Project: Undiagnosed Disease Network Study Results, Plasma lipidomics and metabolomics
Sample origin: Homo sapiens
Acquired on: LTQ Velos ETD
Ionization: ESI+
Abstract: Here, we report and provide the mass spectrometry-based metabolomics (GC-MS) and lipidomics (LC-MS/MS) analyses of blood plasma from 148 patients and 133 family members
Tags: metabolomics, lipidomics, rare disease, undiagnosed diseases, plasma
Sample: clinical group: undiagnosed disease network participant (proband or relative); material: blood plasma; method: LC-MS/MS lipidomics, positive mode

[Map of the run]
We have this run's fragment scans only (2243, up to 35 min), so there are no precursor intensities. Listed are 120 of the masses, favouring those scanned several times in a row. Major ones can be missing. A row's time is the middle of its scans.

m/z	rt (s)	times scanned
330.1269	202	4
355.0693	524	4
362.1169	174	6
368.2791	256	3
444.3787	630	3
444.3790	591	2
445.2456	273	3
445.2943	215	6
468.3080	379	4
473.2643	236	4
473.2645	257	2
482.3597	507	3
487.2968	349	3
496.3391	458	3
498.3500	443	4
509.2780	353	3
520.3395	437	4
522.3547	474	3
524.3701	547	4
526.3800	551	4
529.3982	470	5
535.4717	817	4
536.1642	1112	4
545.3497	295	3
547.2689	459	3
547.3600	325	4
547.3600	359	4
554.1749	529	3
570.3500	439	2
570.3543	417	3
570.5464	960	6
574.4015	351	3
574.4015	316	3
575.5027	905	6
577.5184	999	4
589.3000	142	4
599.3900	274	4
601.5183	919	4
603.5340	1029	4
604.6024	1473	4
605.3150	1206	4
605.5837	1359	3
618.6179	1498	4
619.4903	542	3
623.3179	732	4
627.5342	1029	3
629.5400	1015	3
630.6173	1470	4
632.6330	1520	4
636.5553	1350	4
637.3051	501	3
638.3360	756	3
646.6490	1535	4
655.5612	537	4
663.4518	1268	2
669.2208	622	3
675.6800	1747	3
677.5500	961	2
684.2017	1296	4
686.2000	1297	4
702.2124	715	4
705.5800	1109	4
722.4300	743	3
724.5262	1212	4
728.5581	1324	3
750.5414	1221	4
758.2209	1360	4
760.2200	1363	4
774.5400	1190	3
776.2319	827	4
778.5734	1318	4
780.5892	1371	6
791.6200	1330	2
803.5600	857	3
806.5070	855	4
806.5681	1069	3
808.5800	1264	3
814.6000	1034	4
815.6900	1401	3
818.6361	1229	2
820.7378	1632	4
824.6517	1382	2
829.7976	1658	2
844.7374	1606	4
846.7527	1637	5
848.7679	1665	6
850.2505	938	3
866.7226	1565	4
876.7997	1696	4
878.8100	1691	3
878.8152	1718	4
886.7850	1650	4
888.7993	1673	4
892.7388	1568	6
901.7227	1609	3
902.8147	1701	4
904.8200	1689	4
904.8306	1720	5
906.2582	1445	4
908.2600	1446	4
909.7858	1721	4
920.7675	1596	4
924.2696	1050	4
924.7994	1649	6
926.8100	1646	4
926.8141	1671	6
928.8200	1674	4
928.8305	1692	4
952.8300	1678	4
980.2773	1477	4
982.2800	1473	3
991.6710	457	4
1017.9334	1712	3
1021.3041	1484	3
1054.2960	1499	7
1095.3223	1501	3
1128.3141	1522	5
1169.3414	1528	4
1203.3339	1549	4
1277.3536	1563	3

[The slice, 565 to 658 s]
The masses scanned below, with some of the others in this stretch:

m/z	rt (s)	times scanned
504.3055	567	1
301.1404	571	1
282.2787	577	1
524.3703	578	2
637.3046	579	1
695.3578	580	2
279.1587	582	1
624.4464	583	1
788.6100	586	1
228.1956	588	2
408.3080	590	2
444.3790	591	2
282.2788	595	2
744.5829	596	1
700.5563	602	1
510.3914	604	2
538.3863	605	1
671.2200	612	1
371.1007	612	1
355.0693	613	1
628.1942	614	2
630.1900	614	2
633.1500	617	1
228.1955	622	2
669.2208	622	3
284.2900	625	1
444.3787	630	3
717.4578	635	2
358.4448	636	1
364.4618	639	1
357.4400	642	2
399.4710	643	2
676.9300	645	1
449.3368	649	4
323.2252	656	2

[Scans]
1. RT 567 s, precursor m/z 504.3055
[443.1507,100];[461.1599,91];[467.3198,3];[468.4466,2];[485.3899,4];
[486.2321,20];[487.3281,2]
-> Ion formula C23H48NNaO7P+; adduct and structure open. A better scan would help confirm this. Some main peaks are unassigned, so the spectrum may be mixed.

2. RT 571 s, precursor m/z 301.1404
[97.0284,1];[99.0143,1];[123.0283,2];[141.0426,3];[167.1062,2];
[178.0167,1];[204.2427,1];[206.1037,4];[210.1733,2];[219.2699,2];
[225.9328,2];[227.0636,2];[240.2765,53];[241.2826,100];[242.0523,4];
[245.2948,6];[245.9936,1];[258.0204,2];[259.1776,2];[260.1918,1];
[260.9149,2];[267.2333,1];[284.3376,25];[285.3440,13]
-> Ion formula probably C16H22NaO4+. A better scan would help confirm this. Some main peaks are unassigned, so the spectrum may be mixed.

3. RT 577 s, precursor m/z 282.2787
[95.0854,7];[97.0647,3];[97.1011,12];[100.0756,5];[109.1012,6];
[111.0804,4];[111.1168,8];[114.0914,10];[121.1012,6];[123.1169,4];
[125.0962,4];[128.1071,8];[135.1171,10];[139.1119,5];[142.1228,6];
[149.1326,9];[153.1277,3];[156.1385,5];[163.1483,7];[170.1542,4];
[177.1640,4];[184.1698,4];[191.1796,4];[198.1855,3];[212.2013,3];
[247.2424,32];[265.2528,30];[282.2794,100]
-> Tentatively the lipid FA 18:1 amide (C18H35NO, [M+H]+).
Annotated peaks:
- 95.0854 = C7H11+
- 97.0647 = C6H9O+
- 97.1011 = C7H13+
- 100.0756 = C5H10NO+
- 109.1012 = C8H13+
- 111.0804 = C7H11O+
- 111.1168 = C8H15+
- 114.0914 = C6H12NO+
- 121.1012 = C9H13+
- 123.1169 = C9H15+
- 125.0962 = C8H13O+
- 128.1071 = C7H14NO+
- 135.1171 = C10H15+
- 139.1119 = C9H15O+
- 142.1228 = C8H16NO+
- 149.1326 = C11H17+
- 153.1277 = C10H17O+
- 156.1385 = C9H18NO+
- 170.1542 = C10H20NO+
- 184.1698 = C11H22NO+ (loss of C7H14)
- 198.1855 = C12H24NO+ (loss of C6H12)
- 212.2013 = C13H26NO+ (loss of C5H10)
- 247.2424 = C18H31+ (loss of H2O + NH3)
- 265.2528 = C18H33O+ (loss of NH3)
- 282.2794 = C18H36NO+ precursor

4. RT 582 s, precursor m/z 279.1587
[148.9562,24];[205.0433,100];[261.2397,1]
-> Ion formula probably C16H23O4+. Some main peaks are unassigned, so the spectrum may be mixed.

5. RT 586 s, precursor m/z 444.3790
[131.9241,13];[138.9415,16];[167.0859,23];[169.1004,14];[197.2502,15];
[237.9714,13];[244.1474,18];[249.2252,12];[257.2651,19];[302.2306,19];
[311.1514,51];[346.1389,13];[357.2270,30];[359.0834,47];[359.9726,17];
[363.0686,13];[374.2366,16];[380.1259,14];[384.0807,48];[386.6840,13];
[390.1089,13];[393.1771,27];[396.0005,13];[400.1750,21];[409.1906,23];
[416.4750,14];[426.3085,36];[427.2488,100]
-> Ion formula probably C24H50N3O4+. A better scan would help confirm this. Some main peaks are unassigned, so the spectrum may be mixed.

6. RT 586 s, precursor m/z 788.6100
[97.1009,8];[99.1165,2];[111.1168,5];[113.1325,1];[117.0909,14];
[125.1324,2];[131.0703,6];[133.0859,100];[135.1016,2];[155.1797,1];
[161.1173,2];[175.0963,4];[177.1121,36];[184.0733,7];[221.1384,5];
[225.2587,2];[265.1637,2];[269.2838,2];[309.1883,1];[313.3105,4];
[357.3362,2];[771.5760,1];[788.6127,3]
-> Tentatively CCCCCCCCCCCCCCCCOCCOCCOCCOCCOCCOCCOCCOCCOCCOCCOCCOCCO or a related isomer (C40H82O13, [M+NH4]+). Likely class: Organooxygen compounds.
Annotated peaks:
- 97.1009 = C7H13+
- 111.1168 = C8H15+
- 117.0909 = C6H13O2+
- 131.0703 = C6H11O3+
- 133.0859 = C6H13O3+
- 177.1121 = C8H17O4+
- 221.1384 = C10H21O5+
- 313.3105 = C20H41O2+
- 788.6127 = C40H86NO13+ precursor

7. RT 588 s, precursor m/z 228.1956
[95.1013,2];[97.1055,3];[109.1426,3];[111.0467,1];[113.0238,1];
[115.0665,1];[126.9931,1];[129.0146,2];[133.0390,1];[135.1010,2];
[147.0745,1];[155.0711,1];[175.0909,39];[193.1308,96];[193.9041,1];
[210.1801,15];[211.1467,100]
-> Ion formula probably C13H26NO2+. A better scan would help confirm this. Some main peaks are unassigned, so the spectrum may be mixed.

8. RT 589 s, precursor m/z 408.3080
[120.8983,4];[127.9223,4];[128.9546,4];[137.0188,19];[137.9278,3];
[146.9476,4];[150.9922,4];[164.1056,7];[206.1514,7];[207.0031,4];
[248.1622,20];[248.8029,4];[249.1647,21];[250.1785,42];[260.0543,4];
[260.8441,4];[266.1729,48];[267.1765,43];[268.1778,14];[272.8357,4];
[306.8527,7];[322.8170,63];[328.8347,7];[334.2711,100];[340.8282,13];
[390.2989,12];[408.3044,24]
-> Ion formula probably C22H43NNaO4+. Another ion of the same compound would help confirm this.
Annotated peaks:
- 164.1056 = C8H15NNaO+
- 206.1514 = C11H21NNaO+
- 248.1622 = C13H23NNaO2+
- 250.1785 = C13H25NNaO2+
- 266.1729 = C13H25NNaO3+
- 334.2711 = C19H37NNaO2+ (loss of C3H6O2)
- 390.2989 = C22H41NNaO3+ (loss of H2O)
- 408.3044 = C22H43NNaO4+ precursor

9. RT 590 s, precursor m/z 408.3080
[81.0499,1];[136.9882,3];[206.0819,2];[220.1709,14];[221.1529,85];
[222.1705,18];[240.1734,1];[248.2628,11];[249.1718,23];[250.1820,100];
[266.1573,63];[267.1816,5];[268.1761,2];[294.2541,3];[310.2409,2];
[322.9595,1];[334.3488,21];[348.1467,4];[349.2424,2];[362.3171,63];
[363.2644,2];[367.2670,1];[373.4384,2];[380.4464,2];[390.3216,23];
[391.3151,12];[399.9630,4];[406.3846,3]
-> Ion formula probably C22H43NNaO4+. Another ion of the same compound would help confirm this. Some main peaks are unassigned, so the spectrum may be mixed.

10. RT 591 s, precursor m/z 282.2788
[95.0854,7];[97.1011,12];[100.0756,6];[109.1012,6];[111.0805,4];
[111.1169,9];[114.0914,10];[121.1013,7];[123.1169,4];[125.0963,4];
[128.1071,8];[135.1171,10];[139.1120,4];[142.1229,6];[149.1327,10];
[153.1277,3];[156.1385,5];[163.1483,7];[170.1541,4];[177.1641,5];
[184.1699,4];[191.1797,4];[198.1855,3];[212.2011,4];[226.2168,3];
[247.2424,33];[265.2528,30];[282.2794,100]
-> Tentatively the lipid FA 18:1 amide (C18H35NO, [M+H]+).
Annotated peaks:
- 95.0854 = C7H11+
- 97.1011 = C7H13+
- 100.0756 = C5H10NO+
- 109.1012 = C8H13+
- 111.0805 = C7H11O+
- 111.1169 = C8H15+
- 114.0914 = C6H12NO+
- 121.1013 = C9H13+
- 123.1169 = C9H15+
- 125.0963 = C8H13O+
- 128.1071 = C7H14NO+
- 135.1171 = C10H15+
- 139.1120 = C9H15O+
- 142.1229 = C8H16NO+
- 149.1327 = C11H17+
- 153.1277 = C10H17O+
- 156.1385 = C9H18NO+
- 170.1541 = C10H20NO+
- 184.1699 = C11H22NO+ (loss of C7H14)
- 198.1855 = C12H24NO+ (loss of C6H12)
- 212.2011 = C13H26NO+ (loss of C5H10)
- 226.2168 = C14H28NO+ (loss of C4H8)
- 247.2424 = C18H31+ (loss of H2O + NH3)
- 265.2528 = C18H33O+ (loss of NH3)
- 282.2794 = C18H36NO+ precursor

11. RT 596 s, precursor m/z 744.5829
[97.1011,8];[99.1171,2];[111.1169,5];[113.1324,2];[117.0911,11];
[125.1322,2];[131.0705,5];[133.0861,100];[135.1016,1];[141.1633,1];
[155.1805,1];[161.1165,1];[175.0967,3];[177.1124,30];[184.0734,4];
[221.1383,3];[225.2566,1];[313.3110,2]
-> Tentatively CCCCCCCCCCCCCCCCOCCOCCOCCOCCOCCOCCOCCOCCOCCOCCOCCO or a related isomer (C38H78O12, [M+NH4]+).
Annotated peaks:
- 97.1011 = C7H13+
- 111.1169 = C8H15+
- 117.0911 = C6H13O2+
- 131.0705 = C6H11O3+
- 133.0861 = C6H13O3+
- 177.1124 = C8H17O4+

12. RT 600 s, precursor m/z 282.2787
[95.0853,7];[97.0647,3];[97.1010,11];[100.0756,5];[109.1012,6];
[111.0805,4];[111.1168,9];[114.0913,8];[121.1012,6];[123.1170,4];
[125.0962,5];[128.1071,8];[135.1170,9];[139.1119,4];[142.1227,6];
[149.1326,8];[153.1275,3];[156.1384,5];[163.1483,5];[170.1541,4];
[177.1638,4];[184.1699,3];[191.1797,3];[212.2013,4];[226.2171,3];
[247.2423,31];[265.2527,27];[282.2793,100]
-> Tentatively the lipid FA 18:1 amide (C18H35NO, [M+H]+).
Annotated peaks:
- 95.0853 = C7H11+
- 97.0647 = C6H9O+
- 97.1010 = C7H13+
- 100.0756 = C5H10NO+
- 109.1012 = C8H13+
- 111.0805 = C7H11O+
- 111.1168 = C8H15+
- 114.0913 = C6H12NO+
- 121.1012 = C9H13+
- 123.1170 = C9H15+
- 125.0962 = C8H13O+
- 128.1071 = C7H14NO+
- 135.1170 = C10H15+
- 139.1119 = C9H15O+
- 142.1227 = C8H16NO+
- 149.1326 = C11H17+
- 153.1275 = C10H17O+
- 156.1384 = C9H18NO+
- 170.1541 = C10H20NO+
- 184.1699 = C11H22NO+ (loss of C7H14)
- 212.2013 = C13H26NO+ (loss of C5H10)
- 226.2171 = C14H28NO+ (loss of C4H8)
- 247.2423 = C18H31+ (loss of H2O + NH3)
- 265.2527 = C18H33O+ (loss of NH3)
- 282.2793 = C18H36NO+ precursor

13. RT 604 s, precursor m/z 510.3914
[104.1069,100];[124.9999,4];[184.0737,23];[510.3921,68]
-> Probably LPC O-18:0, C26H56NO6P, as [M+H]+.
Annotated peaks:
- 104.1069 = C5H14NO+
- 184.0737 = C5H15NO4P+
- 510.3921 = C26H57NO6P+ precursor

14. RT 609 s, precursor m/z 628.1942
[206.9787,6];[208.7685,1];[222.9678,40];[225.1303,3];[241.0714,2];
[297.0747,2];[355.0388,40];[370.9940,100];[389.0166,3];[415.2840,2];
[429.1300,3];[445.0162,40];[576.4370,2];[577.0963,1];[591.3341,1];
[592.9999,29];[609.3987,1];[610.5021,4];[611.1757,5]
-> Reads as siloxane background ion. A better scan would help confirm this.

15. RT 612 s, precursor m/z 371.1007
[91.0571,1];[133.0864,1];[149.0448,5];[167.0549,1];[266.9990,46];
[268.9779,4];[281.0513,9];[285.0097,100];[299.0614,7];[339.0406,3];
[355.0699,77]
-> Reads as siloxane background ion. A better scan would help confirm this.

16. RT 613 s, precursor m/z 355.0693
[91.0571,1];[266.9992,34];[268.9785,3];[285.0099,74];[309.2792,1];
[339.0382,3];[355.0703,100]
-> Reads as siloxane background ion.

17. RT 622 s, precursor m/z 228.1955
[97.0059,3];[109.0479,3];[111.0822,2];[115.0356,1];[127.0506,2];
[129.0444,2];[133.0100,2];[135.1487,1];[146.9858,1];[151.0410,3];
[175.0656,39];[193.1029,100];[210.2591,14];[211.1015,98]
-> Ion formula C13H26NO2+; adduct and structure open. A better scan would help confirm this. Some main peaks are unassigned, so the spectrum may be mixed.

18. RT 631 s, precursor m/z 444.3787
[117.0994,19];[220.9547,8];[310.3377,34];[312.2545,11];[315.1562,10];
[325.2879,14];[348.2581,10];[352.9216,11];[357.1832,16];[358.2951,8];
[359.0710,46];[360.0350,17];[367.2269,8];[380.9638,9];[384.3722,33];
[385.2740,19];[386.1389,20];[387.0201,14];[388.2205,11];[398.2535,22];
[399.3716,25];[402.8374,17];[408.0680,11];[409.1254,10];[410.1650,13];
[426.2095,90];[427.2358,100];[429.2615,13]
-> Reads as siloxane background ion. A better scan would help confirm this.

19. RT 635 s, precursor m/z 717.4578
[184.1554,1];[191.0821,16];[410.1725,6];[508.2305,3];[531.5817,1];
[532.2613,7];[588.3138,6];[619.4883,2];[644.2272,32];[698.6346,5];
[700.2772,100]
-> Ion formula probably C42H61N4O6+. A better scan would help confirm this. Some main peaks are unassigned, so the spectrum may be mixed.

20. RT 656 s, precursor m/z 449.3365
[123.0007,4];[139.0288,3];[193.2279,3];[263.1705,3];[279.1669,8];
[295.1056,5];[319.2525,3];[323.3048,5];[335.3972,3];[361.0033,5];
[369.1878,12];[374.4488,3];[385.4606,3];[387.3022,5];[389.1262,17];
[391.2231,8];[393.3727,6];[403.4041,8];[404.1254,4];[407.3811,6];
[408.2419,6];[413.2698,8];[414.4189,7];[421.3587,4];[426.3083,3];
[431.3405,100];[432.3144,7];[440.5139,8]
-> Ion formula probably C26H45N2O4+. A better scan would help confirm this. Some main peaks are unassigned, so the spectrum may be mixed.

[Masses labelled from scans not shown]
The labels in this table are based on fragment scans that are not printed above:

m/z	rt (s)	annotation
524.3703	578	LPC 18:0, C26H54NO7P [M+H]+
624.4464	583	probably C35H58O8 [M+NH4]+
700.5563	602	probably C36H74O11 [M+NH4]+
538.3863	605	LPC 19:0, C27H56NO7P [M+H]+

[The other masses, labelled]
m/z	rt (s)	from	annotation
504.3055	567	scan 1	probably C23H48NNaO7P+ (the spectrum may be mixed)
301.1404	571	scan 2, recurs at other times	tentatively C16H22NaO4+ (the spectrum may be mixed) (perhaps background, or a peak's tail)
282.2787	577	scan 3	tentatively FA 18:1 amide, C18H35NO [M+H]+, usually a lab contaminant
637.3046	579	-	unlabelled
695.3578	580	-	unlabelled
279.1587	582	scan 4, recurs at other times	tentatively C16H23O4+ (the spectrum may be mixed) (perhaps background, or a peak's tail)
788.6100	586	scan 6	tentatively CCCCCCCCCCCCCCCCOCCOCCOCCOCCOCCOCCOCCOCCOCCOCCOCCOCCO or an isomer, C40H82O13 [M+NH4]+, usually a lab contaminant
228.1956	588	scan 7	tentatively C13H26NO2+ (the spectrum may be mixed)
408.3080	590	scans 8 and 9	tentatively C22H43NNaO4+
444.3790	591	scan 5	tentatively C24H50N3O4+ (the spectrum may be mixed)
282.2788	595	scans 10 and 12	tentatively FA 18:1 amide, C18H35NO [M+H]+, usually a lab contaminant
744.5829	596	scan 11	tentatively CCCCCCCCCCCCCCCCOCCOCCOCCOCCOCCOCCOCCOCCOCCOCCOCCO or an isomer, C38H78O12 [M+NH4]+, usually a lab contaminant
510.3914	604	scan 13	likely LPC O-18:0, C26H56NO6P [M+H]+
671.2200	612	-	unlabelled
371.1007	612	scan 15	probably a siloxane background ion
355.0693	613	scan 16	probably a siloxane background ion
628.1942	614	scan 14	probably a siloxane background ion
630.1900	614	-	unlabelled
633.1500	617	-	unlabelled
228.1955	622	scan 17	probably C13H26NO2+ (the spectrum may be mixed)
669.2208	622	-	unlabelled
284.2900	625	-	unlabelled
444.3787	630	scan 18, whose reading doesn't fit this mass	unlabelled
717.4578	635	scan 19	tentatively C42H61N4O6+ (the spectrum may be mixed)
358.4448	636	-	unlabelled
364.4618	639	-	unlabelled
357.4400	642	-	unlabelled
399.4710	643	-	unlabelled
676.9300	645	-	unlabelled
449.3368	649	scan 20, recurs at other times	tentatively C26H45N2O4+ (the spectrum may be mixed) (perhaps background, or a peak's tail)
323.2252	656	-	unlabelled